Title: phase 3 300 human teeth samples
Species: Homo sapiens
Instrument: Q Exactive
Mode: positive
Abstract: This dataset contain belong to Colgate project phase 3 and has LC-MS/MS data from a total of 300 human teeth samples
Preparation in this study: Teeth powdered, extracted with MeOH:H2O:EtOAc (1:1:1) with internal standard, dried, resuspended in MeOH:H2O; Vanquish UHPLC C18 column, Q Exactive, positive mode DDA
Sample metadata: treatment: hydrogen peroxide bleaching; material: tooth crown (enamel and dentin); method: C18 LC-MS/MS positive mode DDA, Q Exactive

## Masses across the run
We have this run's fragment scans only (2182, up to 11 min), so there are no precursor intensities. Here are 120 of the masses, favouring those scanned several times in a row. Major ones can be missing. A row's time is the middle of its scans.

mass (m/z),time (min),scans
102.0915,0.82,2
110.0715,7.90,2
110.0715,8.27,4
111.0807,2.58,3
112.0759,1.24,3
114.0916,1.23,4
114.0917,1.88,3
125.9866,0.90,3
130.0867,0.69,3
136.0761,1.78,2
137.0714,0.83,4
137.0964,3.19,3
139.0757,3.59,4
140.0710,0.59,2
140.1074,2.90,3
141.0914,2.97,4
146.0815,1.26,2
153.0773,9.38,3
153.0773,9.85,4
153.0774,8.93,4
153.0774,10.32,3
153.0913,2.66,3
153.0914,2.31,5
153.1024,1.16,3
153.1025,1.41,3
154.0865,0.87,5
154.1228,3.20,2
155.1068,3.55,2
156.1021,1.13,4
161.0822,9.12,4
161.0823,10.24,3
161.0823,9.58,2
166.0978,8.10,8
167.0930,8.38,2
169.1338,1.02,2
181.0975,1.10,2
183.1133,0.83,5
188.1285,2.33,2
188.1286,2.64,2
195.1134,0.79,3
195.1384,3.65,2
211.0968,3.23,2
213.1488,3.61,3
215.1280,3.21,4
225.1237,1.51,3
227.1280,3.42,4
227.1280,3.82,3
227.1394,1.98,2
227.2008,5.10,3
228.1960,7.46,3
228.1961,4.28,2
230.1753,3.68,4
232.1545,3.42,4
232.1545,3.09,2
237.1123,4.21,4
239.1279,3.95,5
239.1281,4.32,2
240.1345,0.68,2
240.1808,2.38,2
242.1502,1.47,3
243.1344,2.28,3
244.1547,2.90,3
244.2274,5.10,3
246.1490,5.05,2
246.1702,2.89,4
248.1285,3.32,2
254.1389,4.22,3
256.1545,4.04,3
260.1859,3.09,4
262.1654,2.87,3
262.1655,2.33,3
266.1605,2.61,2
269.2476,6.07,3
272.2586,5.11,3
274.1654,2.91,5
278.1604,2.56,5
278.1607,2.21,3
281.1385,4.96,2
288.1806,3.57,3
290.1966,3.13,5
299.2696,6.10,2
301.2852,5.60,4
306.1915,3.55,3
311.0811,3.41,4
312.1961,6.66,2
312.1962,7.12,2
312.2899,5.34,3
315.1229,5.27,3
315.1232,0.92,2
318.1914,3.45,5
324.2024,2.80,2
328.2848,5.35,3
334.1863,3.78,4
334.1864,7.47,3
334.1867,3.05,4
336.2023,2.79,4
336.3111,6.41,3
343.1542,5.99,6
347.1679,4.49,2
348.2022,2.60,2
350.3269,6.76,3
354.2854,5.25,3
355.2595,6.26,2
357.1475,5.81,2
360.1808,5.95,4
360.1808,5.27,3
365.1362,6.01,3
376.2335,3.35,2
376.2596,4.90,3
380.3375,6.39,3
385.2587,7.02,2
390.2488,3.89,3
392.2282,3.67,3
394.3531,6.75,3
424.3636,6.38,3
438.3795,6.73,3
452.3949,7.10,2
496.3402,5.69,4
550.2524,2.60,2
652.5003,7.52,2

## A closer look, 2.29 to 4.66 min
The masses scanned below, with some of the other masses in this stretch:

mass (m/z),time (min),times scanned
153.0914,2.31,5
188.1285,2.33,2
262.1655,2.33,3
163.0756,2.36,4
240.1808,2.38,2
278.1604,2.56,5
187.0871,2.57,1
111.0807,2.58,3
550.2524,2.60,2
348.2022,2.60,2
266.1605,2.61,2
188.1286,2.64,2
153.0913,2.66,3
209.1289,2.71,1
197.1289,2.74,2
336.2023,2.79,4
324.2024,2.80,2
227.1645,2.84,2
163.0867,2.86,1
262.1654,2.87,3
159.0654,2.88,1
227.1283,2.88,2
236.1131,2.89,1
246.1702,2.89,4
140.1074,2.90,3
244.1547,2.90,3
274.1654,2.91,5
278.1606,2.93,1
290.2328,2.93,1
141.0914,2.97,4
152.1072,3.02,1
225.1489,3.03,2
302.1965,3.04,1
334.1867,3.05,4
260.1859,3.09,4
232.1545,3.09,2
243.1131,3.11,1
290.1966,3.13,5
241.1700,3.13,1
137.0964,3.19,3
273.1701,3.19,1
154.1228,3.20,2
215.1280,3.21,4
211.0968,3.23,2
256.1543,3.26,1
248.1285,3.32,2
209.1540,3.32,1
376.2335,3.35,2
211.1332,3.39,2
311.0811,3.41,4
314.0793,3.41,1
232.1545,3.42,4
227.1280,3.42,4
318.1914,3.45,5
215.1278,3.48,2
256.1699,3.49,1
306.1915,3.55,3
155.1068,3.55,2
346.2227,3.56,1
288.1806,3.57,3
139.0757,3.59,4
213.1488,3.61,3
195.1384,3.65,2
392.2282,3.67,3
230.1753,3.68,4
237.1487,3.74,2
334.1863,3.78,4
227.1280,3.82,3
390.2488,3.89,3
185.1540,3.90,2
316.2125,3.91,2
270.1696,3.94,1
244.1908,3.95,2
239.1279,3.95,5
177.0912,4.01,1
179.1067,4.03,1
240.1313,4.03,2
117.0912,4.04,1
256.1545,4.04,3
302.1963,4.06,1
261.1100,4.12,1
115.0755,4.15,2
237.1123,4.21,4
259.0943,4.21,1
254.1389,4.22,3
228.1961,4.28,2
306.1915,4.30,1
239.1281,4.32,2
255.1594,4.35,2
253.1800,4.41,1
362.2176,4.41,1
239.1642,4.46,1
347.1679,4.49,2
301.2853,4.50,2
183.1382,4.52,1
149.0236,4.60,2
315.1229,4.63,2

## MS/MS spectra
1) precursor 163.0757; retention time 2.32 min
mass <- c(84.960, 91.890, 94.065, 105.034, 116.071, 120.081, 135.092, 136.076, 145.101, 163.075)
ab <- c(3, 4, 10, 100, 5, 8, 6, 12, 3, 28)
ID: C10H11O2+; most likely C10H10O2 as [M+H]+. No structure assigned.
Ranked candidates for C10H10O2 [M+H]+: 1-(7-methoxycyclohepta-1,3,4,6-tetraen-1-yl)ethanone, COC1=CC=C=CC=C1C(C)=O 17%; Benzoylacetone, CC(=O)CC(=O)c1ccccc1 13%; Allyl benzoate, C=CCOC(=O)c1ccccc1 7%; other 63%
Assigned peaks: 163.075 C10H11O2+ precursor; 105.034 C7H5O+ (loss of C3H6O)

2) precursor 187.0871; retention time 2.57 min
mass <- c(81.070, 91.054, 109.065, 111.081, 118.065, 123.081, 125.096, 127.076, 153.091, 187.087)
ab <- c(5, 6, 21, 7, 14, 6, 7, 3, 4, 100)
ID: Best ion formula, uncertain: C11H11N2O+. Another ion of the same compound would help confirm this.
Assigned peaks: 187.087 C11H11N2O+ precursor; 118.065 C8H8N+ (loss of C3H3NO); 109.065 C7H9O+ (loss of C4H2N2); 91.054 C7H7+ (loss of C4H4N2O)

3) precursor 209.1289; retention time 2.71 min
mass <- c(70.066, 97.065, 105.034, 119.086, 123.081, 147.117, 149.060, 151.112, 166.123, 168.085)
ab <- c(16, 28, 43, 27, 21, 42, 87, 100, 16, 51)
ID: Ion formula C11H17N2O2+; adduct and structure open. A better scan would help confirm this.
Assigned peaks: 166.123 C10H16NO+ (loss of HNCO); 151.112 C10H15O+ (loss of CH2N2O); 149.060 C9H9O2+ (loss of C2H8N2); 123.081 C8H11O+ (loss of C3H6N2O); 119.086 C9H11+ (loss of C2H6N2O2); 105.034 C7H5O+; 97.065 C6H9O+; 70.066 C4H8N+

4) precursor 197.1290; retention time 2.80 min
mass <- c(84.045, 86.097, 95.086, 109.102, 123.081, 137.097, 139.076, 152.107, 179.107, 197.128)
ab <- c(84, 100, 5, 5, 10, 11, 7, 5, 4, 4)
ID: Ion formula C10H17N2O2+; adduct and structure open. A better scan would help confirm this.
Assigned peaks: 197.128 C10H17N2O2+ precursor; 152.107 C9H14NO+ (loss of CH3NO); 139.076 C8H11O2+ (loss of C2H6N2); 137.097 C9H13O+ (loss of CH4N2O); 123.081 C8H11O+ (loss of C2H6N2O); 109.102 C8H13+ (loss of C2H4N2O2); 95.086 C7H11+; 86.097 C5H12N+; 84.045 C4H6NO+

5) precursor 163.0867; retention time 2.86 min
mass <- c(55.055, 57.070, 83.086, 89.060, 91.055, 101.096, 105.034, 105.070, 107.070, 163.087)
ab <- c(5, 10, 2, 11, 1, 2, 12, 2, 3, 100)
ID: C9H11N2O+; most likely C9H10N2O as [M+H]+. No structure assigned.

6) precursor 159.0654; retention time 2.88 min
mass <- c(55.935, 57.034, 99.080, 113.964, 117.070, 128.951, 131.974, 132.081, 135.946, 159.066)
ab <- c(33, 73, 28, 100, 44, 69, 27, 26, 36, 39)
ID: Best ion formula, uncertain: C7H11O4+. May be an in-source fragment. Much of the strong signal is not assigned to this ion.

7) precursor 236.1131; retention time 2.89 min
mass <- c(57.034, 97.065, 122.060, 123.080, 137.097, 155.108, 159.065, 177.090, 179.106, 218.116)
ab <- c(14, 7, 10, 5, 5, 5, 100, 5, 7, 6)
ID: [M+NH4]+ of C9H14O6; a weak lead is triacetin, CC(=O)OCC(COC(C)=O)OC(C)=O or something close to it.
Ranked candidates for C9H14O6 [M+NH4]+: triacetin, CC(=O)OCC(COC(C)=O)OC(C)=O 44%; other 56%
Assigned peaks: 159.065 C7H11O4+ (loss of C2H7NO2); 123.080 C8H11O+; 97.065 C6H9O+; 57.034 C3H5O+

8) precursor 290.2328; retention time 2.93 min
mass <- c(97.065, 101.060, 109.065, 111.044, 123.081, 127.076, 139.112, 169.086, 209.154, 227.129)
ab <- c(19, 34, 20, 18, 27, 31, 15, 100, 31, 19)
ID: Best ion formula, uncertain: C15H32NO4+.
Assigned peaks: 209.154 C13H21O2+; 139.112 C9H15O+; 127.076 C7H11O2+; 123.081 C8H11O+; 111.044 C6H7O2+; 109.065 C7H9O+; 101.060 C5H9O2+; 97.065 C6H9O+

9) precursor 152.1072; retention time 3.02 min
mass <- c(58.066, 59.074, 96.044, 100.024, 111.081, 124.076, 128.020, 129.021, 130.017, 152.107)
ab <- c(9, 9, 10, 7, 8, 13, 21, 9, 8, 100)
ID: Ion formula C9H14NO+; adduct and structure open.
Assigned peaks: 152.107 C9H14NO+ precursor; 124.076 C7H10NO+ (loss of C2H4); 111.081 C7H11O+ (loss of C2H3N); 96.044 C5H6NO+ (loss of C4H8); 58.066 C3H8N+ (loss of C6H6O)

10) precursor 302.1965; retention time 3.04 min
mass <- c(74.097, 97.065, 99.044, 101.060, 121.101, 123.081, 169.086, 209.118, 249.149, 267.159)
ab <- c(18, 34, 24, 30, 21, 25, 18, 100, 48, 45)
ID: C15H28NO5+; most likely C15H24O5 as [M+NH4]+. No structure assigned. A better scan would help confirm this.
Assigned peaks: 267.159 C15H23O4+ (loss of H2O + NH3); 249.149 C15H21O3+ (loss of 2 H2O + NH3); 209.118 C12H17O3+; 169.086 C9H13O3+; 123.081 C8H11O+; 121.101 C9H13+; 101.060 C5H9O2+; 99.044 C5H7O2+; 97.065 C6H9O+

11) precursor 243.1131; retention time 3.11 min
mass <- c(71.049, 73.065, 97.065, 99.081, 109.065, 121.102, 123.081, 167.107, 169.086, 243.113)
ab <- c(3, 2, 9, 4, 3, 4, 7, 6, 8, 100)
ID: C14H15N2O2+; most likely C14H14N2O2 as [M+H]+. No structure assigned.
Assigned peaks: 243.113 C14H15N2O2+ precursor; 123.081 C8H11O+; 109.065 C7H9O+; 99.081 C6H11O+; 97.065 C6H9O+; 73.065 C4H9O+; 71.049 C4H7O+

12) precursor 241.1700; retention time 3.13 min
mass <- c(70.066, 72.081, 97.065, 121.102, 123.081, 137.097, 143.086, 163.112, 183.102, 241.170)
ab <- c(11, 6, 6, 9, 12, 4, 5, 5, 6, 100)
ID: Best ion formula, uncertain: C16H21N2+.

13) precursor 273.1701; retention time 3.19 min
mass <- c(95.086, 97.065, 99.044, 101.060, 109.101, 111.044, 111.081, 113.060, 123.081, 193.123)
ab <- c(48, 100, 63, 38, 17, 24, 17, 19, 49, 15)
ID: Fragments with one fitting formula: 123.081 C8H11O+, 113.060 C6H9O2+, 111.081 C7H11O+, 111.044 C6H7O2+, 109.101 C8H13+, 101.060 C5H9O2+, 99.044 C5H7O2+, 97.065 C6H9O+, 95.086 C7H11+. No confident formula. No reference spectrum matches.

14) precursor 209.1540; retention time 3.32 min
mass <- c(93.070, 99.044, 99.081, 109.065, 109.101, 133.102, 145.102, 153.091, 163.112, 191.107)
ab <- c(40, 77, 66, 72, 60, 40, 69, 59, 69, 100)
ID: C13H21O2+; most likely C13H20O2 as [M+H]+. No structure assigned.
Assigned peaks: 163.112 C11H15O+ (loss of C2H6O); 153.091 C9H13O2+ (loss of C4H8); 145.102 C11H13+; 133.102 C10H13+ (loss of C3H8O2); 109.101 C8H13+; 109.065 C7H9O+; 99.081 C6H11O+; 99.044 C5H7O2+; 93.070 C7H9+

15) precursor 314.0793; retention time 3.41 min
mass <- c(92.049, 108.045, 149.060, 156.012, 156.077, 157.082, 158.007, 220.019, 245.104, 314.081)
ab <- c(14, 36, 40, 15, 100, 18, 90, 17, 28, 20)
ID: Fragments with one fitting formula: 156.077 C6H10N3O2+, 108.045 C6H6NO+, 92.049 C6H6N+. No confident formula. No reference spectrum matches.

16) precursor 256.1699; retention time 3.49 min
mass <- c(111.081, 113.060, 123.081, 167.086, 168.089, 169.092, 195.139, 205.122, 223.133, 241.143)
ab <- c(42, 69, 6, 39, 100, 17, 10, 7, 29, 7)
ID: Best ion formula, uncertain: C17H22NO+. Much of the strong signal is not assigned to this ion.

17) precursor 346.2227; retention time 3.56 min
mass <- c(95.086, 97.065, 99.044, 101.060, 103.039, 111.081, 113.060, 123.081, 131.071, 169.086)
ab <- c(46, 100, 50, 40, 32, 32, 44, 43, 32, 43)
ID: Best ion formula, uncertain: C17H32NO6+.
Assigned peaks: 169.086 C9H13O3+; 131.071 C6H11O3+; 123.081 C8H11O+; 113.060 C6H9O2+; 111.081 C7H11O+; 103.039 C4H7O3+; 101.060 C5H9O2+; 99.044 C5H7O2+; 97.065 C6H9O+; 95.086 C7H11+

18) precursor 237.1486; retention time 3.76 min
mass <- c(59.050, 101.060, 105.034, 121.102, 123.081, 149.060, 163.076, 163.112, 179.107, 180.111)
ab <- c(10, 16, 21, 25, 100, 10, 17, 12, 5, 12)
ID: C14H21O3+; most likely C14H20O3 as [M+H]+. No structure assigned.
Assigned peaks: 179.107 C11H15O2+ (loss of C3H6O); 163.112 C11H15O+ (loss of C3H6O2); 163.076 C10H11O2+ (loss of C4H10O); 149.060 C9H9O2+ (loss of C5H12O); 123.081 C8H11O+; 121.102 C9H13+; 105.034 C7H5O+; 101.060 C5H9O2+; 59.050 C3H7O+

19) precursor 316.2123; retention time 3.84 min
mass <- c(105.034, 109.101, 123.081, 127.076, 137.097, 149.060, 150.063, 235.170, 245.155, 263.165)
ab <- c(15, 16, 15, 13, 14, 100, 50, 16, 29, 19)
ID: Best ion formula, uncertain: C16H30NO5+.
Assigned peaks: 263.165 C16H23O3+ (loss of 2 H2O + NH3); 245.155 C16H21O2+; 235.170 C15H23O2+; 149.060 C9H9O2+; 137.097 C9H13O+; 127.076 C7H11O2+; 123.081 C8H11O+; 109.101 C8H13+; 105.034 C7H5O+

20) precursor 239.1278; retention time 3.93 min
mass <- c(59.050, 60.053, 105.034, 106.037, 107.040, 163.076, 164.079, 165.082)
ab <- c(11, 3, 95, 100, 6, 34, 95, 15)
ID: C13H19O4+; most likely C13H18O4 as [M+H]+. No structure assigned. Much of the strong signal is not assigned to this ion.

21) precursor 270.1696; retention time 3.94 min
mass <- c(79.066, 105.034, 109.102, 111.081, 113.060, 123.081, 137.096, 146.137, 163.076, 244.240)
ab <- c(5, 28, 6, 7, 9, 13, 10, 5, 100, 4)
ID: Best ion formula, uncertain: C14H24NO4+. Much of the strong signal is not assigned to this ion.

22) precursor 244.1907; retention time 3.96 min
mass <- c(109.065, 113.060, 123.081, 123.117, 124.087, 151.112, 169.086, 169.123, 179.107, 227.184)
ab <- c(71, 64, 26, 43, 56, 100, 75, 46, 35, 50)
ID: Best ion formula, uncertain: C13H26NO3+.
Assigned peaks: 169.123 C10H17O2+ (loss of C3H9NO); 151.112 C10H15O+; 123.117 C9H15+; 123.081 C8H11O+; 113.060 C6H9O2+; 109.065 C7H9O+

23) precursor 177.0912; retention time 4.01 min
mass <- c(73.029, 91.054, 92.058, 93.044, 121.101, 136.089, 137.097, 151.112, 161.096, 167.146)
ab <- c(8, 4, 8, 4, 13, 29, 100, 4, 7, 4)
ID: Best ion formula, uncertain: C11H13O2+.
Assigned peaks: 136.089 C9H12O+•; 121.101 C9H13+ (loss of C2O2); 91.054 C7H7+ (loss of C4H6O2); 73.029 C3H5O2+

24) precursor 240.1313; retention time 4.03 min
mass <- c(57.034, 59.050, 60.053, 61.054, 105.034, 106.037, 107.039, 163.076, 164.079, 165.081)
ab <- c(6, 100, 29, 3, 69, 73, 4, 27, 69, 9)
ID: C13H19O4+; most likely C13H18O4 as [M+H]+. No structure assigned. What was isolated is the M+1 isotope of that ion.

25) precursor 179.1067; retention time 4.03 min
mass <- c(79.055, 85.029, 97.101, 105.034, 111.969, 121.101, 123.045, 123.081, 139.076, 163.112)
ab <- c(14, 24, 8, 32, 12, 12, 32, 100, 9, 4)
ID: Ion formula C11H15O2+; adduct and structure open.
Ranked candidates for C11H14O2 [M+H]+: tert-Butyl benzoate, CC(C)(C)OC(=O)c1ccccc1 7%; prop-2-ynyl 5,5-dimethylcyclopentene-1-carboxylate, C#CCOC(=O)C1=CCCC1(C)C 4%; other 89%
Assigned peaks: 139.076 C8H11O2+ (loss of C3H4); 123.081 C8H11O+ (loss of C3H4O); 123.045 C7H7O2+ (loss of C4H8); 121.101 C9H13+ (loss of C2H2O2); 105.034 C7H5O+ (loss of C4H10O); 97.101 C7H13+ (loss of C4H2O2); 85.029 C4H5O2+ (loss of C7H10); 79.055 C6H7+

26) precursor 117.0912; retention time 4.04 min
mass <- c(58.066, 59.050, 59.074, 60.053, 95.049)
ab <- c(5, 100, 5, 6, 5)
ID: Ion formula C6H13O2+; adduct and structure open.
Assigned peaks: 59.050 C3H7O+ (loss of C3H6O)

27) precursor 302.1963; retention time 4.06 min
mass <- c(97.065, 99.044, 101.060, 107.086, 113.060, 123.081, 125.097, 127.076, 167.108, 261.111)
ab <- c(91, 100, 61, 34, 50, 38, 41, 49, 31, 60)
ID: C15H28NO5+; most likely C15H24O5 as [M+NH4]+. No structure assigned.
Assigned peaks: 167.108 C10H15O2+; 127.076 C7H11O2+; 125.097 C8H13O+; 123.081 C8H11O+; 113.060 C6H9O2+; 107.086 C8H11+; 101.060 C5H9O2+; 99.044 C5H7O2+; 97.065 C6H9O+

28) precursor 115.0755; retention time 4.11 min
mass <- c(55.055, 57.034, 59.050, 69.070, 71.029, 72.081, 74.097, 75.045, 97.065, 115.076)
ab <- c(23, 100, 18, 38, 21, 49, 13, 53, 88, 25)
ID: C6H11O2+; most likely C6H10O2 as [M+H]+. No structure assigned.
Ranked candidates for C6H10O2 [M+H]+: Hexane-2,5-dione, CC(=O)CCC(C)=O 19%; 4-hydroxyhex-4-en-2-one, CC=C(O)CC(C)=O 8%; 1-prop-1-en-2-yloxypropan-2-one, C=C(C)OCC(C)=O 4%; other 69%
Assigned peaks: 115.076 C6H11O2+ precursor; 97.065 C6H9O+ (loss of H2O); 75.045 C3H7O2+ (loss of C3H4); 69.070 C5H9+ (loss of CH2O2); 59.050 C3H7O+ (loss of C3H4O); 57.034 C3H5O+ (loss of C3H6O); 55.055 C4H7+ (loss of C2H4O2)

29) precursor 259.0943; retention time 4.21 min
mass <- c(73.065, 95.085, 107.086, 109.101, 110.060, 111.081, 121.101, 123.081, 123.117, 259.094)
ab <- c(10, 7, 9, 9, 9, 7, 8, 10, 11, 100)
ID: C13H16NaO4+; most likely C13H16O4 as [M+Na]+. No structure assigned. Another ion of the same compound would help confirm this.
Assigned peaks: 259.094 C13H16NaO4+ precursor; 123.117 C9H15+; 123.081 C8H11O+; 121.101 C9H13+; 111.081 C7H11O+; 109.101 C8H13+; 107.086 C8H11+; 95.085 C7H11+; 73.065 C4H9O+

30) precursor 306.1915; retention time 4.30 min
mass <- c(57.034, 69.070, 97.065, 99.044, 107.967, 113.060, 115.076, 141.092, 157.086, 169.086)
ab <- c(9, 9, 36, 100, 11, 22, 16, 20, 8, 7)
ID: C14H28NO6+; most likely C14H24O6 as [M+NH4]+. No structure assigned.
Assigned peaks: 157.086 C8H13O3+; 141.092 C8H13O2+; 115.076 C6H11O2+; 113.060 C6H9O2+; 99.044 C5H7O2+; 97.065 C6H9O+; 69.070 C5H9+; 57.034 C3H5O+

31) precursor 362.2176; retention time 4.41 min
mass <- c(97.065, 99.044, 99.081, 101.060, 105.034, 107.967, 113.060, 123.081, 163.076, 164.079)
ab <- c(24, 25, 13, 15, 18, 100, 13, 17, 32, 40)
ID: Best ion formula, uncertain: C17H32NO7+.
Assigned peaks: 163.076 C10H11O2+; 123.081 C8H11O+; 113.060 C6H9O2+; 105.034 C7H5O+; 101.060 C5H9O2+; 99.081 C6H11O+; 99.044 C5H7O2+; 97.065 C6H9O+

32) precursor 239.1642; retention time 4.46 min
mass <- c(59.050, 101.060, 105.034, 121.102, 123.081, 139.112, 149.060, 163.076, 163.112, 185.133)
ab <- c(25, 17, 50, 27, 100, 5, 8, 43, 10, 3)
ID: Best ion formula, uncertain: C14H23O3+.
Ranked candidates for C14H22O3 [M+H]+: 2-[(3S,4R)-4-methyl-2-oxo-3-(3-oxobutyl)cyclohexyl]propanal, CC(=O)CCC1C(=O)C(C(C)C=O)CCC1C 10%; 2,6-dimethyl-2,6-bis(2-oxopropyl)cyclohexan-1-one, CC(=O)CC1(C)CCCC(C)(CC(C)=O)C1=O 6%; other 84%
Assigned peaks: 163.112 C11H15O+ (loss of C3H8O2); 139.112 C9H15O+; 123.081 C8H11O+; 121.102 C9H13+; 105.034 C7H5O+; 101.060 C5H9O2+; 59.050 C3H7O+

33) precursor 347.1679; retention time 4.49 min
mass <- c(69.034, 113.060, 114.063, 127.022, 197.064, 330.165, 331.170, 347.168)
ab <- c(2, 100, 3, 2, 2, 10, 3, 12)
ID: Fragments with one fitting formula: 113.060 C6H9O2+. Ranked ion formulas (unconfirmed): C20H27O3S+ 0.43. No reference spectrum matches.

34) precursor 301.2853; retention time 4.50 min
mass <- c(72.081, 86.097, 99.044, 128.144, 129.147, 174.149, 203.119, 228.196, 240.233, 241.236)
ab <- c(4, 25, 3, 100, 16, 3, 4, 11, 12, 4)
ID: Best ion formula, uncertain: C17H37N2O2+.
Assigned peaks: 240.233 C15H30NO+ (loss of C2H7NO); 228.196 C13H26NO2+ (loss of C4H11N); 128.144 C8H18N+; 86.097 C5H12N+; 72.081 C4H10N+

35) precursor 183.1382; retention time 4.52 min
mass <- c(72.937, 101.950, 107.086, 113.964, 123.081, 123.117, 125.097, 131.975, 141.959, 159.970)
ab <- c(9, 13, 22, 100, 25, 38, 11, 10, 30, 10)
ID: C11H19O2+; most likely C11H18O2 as [M+H]+. No structure assigned. Much of the strong signal is not assigned to this ion.

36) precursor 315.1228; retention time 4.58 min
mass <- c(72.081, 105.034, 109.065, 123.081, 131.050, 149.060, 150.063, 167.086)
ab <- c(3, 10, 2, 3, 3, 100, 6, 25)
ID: Likely Diethylene glycol dibenzoate, O=C(OCCOCCOC(=O)c1ccccc1)c1ccccc1 (C18H18O5, [M+H]+).
Ranked candidates for C18H18O5 [M+H]+: Diethylene glycol dibenzoate, O=C(OCCOCCOC(=O)c1ccccc1)c1ccccc1 82%; other 18%
Assigned peaks: 167.086 C13H11+; 149.060 C9H9O2+ (piece *CCOC(=O)c1ccccc1); 105.034 C7H5O+ benzoyl

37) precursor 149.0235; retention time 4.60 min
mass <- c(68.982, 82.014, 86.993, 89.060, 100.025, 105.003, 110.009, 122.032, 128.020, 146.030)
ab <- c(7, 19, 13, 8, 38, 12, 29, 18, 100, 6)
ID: Ion formula C8H5O3+; adduct and structure open. A better scan would help confirm this. Much of the strong signal is not assigned to this ion.

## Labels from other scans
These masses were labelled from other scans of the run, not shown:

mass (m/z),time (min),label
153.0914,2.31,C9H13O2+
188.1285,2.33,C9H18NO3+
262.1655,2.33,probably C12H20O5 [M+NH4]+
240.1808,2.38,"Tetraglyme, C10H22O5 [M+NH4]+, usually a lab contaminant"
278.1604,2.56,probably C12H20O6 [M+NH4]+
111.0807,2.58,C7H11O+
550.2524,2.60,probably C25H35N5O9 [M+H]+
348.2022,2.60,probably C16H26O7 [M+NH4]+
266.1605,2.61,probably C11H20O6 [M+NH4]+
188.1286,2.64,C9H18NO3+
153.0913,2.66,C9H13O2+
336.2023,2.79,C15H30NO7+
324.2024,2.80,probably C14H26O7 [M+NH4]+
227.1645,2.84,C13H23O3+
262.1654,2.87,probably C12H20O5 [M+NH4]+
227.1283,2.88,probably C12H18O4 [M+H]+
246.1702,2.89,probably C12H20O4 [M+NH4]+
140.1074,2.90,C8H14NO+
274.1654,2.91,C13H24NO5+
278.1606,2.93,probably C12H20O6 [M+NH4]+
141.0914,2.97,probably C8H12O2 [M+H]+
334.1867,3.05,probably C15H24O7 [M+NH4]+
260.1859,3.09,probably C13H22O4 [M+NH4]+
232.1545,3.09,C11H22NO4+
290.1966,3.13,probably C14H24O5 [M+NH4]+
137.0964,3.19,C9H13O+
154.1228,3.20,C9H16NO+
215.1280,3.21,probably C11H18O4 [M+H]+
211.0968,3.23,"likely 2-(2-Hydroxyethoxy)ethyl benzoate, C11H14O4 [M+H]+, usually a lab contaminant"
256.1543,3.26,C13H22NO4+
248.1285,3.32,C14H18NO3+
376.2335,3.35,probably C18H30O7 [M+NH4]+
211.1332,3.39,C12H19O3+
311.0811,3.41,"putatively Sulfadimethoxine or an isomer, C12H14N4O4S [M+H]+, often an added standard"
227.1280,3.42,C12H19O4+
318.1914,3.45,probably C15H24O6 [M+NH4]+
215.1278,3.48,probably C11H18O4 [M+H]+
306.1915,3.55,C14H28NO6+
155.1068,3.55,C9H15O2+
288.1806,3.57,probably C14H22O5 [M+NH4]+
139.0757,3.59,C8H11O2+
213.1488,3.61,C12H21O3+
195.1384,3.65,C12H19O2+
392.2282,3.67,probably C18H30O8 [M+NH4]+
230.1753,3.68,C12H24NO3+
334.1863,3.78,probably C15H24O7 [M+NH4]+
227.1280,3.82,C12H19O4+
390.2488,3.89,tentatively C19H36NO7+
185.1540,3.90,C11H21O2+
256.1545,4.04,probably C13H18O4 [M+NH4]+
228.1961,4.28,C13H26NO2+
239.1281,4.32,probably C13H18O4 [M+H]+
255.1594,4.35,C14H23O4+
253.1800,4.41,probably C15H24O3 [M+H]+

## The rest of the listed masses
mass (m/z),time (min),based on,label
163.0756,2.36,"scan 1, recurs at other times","probably C10H10O2 [M+H]+ (perhaps background, or a peak's tail)"
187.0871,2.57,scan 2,tentatively C11H11N2O+
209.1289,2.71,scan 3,probably C11H17N2O2+
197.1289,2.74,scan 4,probably C10H17N2O2+
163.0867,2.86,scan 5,probably C9H10N2O [M+H]+
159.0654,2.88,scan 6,tentatively C7H11O4+ (the spectrum may be mixed)
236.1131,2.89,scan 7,"tentatively triacetin or an isomer, C9H14O6 [M+NH4]+"
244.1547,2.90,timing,probably [M+NH4]+ of the molecule that gives 227.1283 (C12H18O4)
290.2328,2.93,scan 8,tentatively C15H32NO4+
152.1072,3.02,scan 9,C9H14NO+
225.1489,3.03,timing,probably [M+H-H2O]+ of the molecule that gives 260.1859 (C13H22O4)
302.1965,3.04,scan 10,probably C15H24O5 [M+NH4]+
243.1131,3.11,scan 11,probably C14H14N2O2 [M+H]+
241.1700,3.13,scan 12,tentatively C16H21N2+
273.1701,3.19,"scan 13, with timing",probably [M+H]+ of the molecule that gives 290.1966 (C14H24O5)
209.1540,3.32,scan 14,probably C13H20O2 [M+H]+
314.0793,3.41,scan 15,unassigned
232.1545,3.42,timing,probably [M+NH4]+ of the molecule that gives 215.1278 (C11H18O4)
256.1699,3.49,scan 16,tentatively C17H22NO+ (the spectrum may be mixed)
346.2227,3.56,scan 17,tentatively C17H32NO6+
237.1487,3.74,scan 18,probably C14H20O3 [M+H]+
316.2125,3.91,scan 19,tentatively C16H30NO5+
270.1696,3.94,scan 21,tentatively C14H24NO4+ (the spectrum may be mixed)
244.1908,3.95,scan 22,tentatively C13H26NO3+
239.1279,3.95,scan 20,probably C13H18O4 [M+H]+ (the spectrum may be mixed)
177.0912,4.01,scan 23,tentatively C11H13O2+
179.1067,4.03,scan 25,C11H15O2+
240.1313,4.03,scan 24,perhaps an isotope peak of C13H19O4+
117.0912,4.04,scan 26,C6H13O2+
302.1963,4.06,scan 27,probably C15H24O5 [M+NH4]+
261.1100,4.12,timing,probably [M+Na]+ of the molecule that gives 256.1545 (C13H18O4)
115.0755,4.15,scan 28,probably C6H10O2 [M+H]+
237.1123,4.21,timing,probably [M+H]+ of the molecule that gives 259.0943 (C13H16O4)
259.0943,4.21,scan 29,probably C13H16O4 [M+Na]+
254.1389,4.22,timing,probably [M+NH4]+ of the molecule that gives 259.0943 (C13H16O4)
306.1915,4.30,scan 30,probably C14H24O6 [M+NH4]+
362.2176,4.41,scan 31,tentatively C17H32NO7+
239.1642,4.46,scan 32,tentatively C14H23O3+
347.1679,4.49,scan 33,unassigned
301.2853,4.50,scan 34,tentatively C17H37N2O2+
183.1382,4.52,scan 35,probably C11H18O2 [M+H]+ (the spectrum may be mixed)
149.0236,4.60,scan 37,probably C8H5O3+ (the spectrum may be mixed)
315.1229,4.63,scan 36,"likely Diethylene glycol dibenzoate, C18H18O5 [M+H]+, usually a lab contaminant"

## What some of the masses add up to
- At 2.88 min, 2 masses probably come from one molecule, C12H18O4: 227.1283 [M+H]+ and 244.1547 [M+NH4]+.
- At 3.09 min, 2 masses probably come from one molecule, C13H22O4: 260.1859 [M+NH4]+ and 225.1489 [M+H-H2O]+.
- At 3.13 min, 2 masses probably come from one molecule, C14H24O5: 290.1966 [M+NH4]+ and 273.1701 [M+H]+.
- At 3.48 min, 2 masses probably come from one molecule, C11H18O4: 215.1278 [M+H]+ and 232.1545 [M+NH4]+.
- At 4.04 min, 2 masses probably come from one molecule, C13H18O4: 256.1545 [M+NH4]+ and 261.1100 [M+Na]+.
- At 4.21 min, 3 masses probably come from one molecule, C13H16O4: 259.0943 [M+Na]+, 237.1123 [M+H]+ and 254.1389 [M+NH4]+.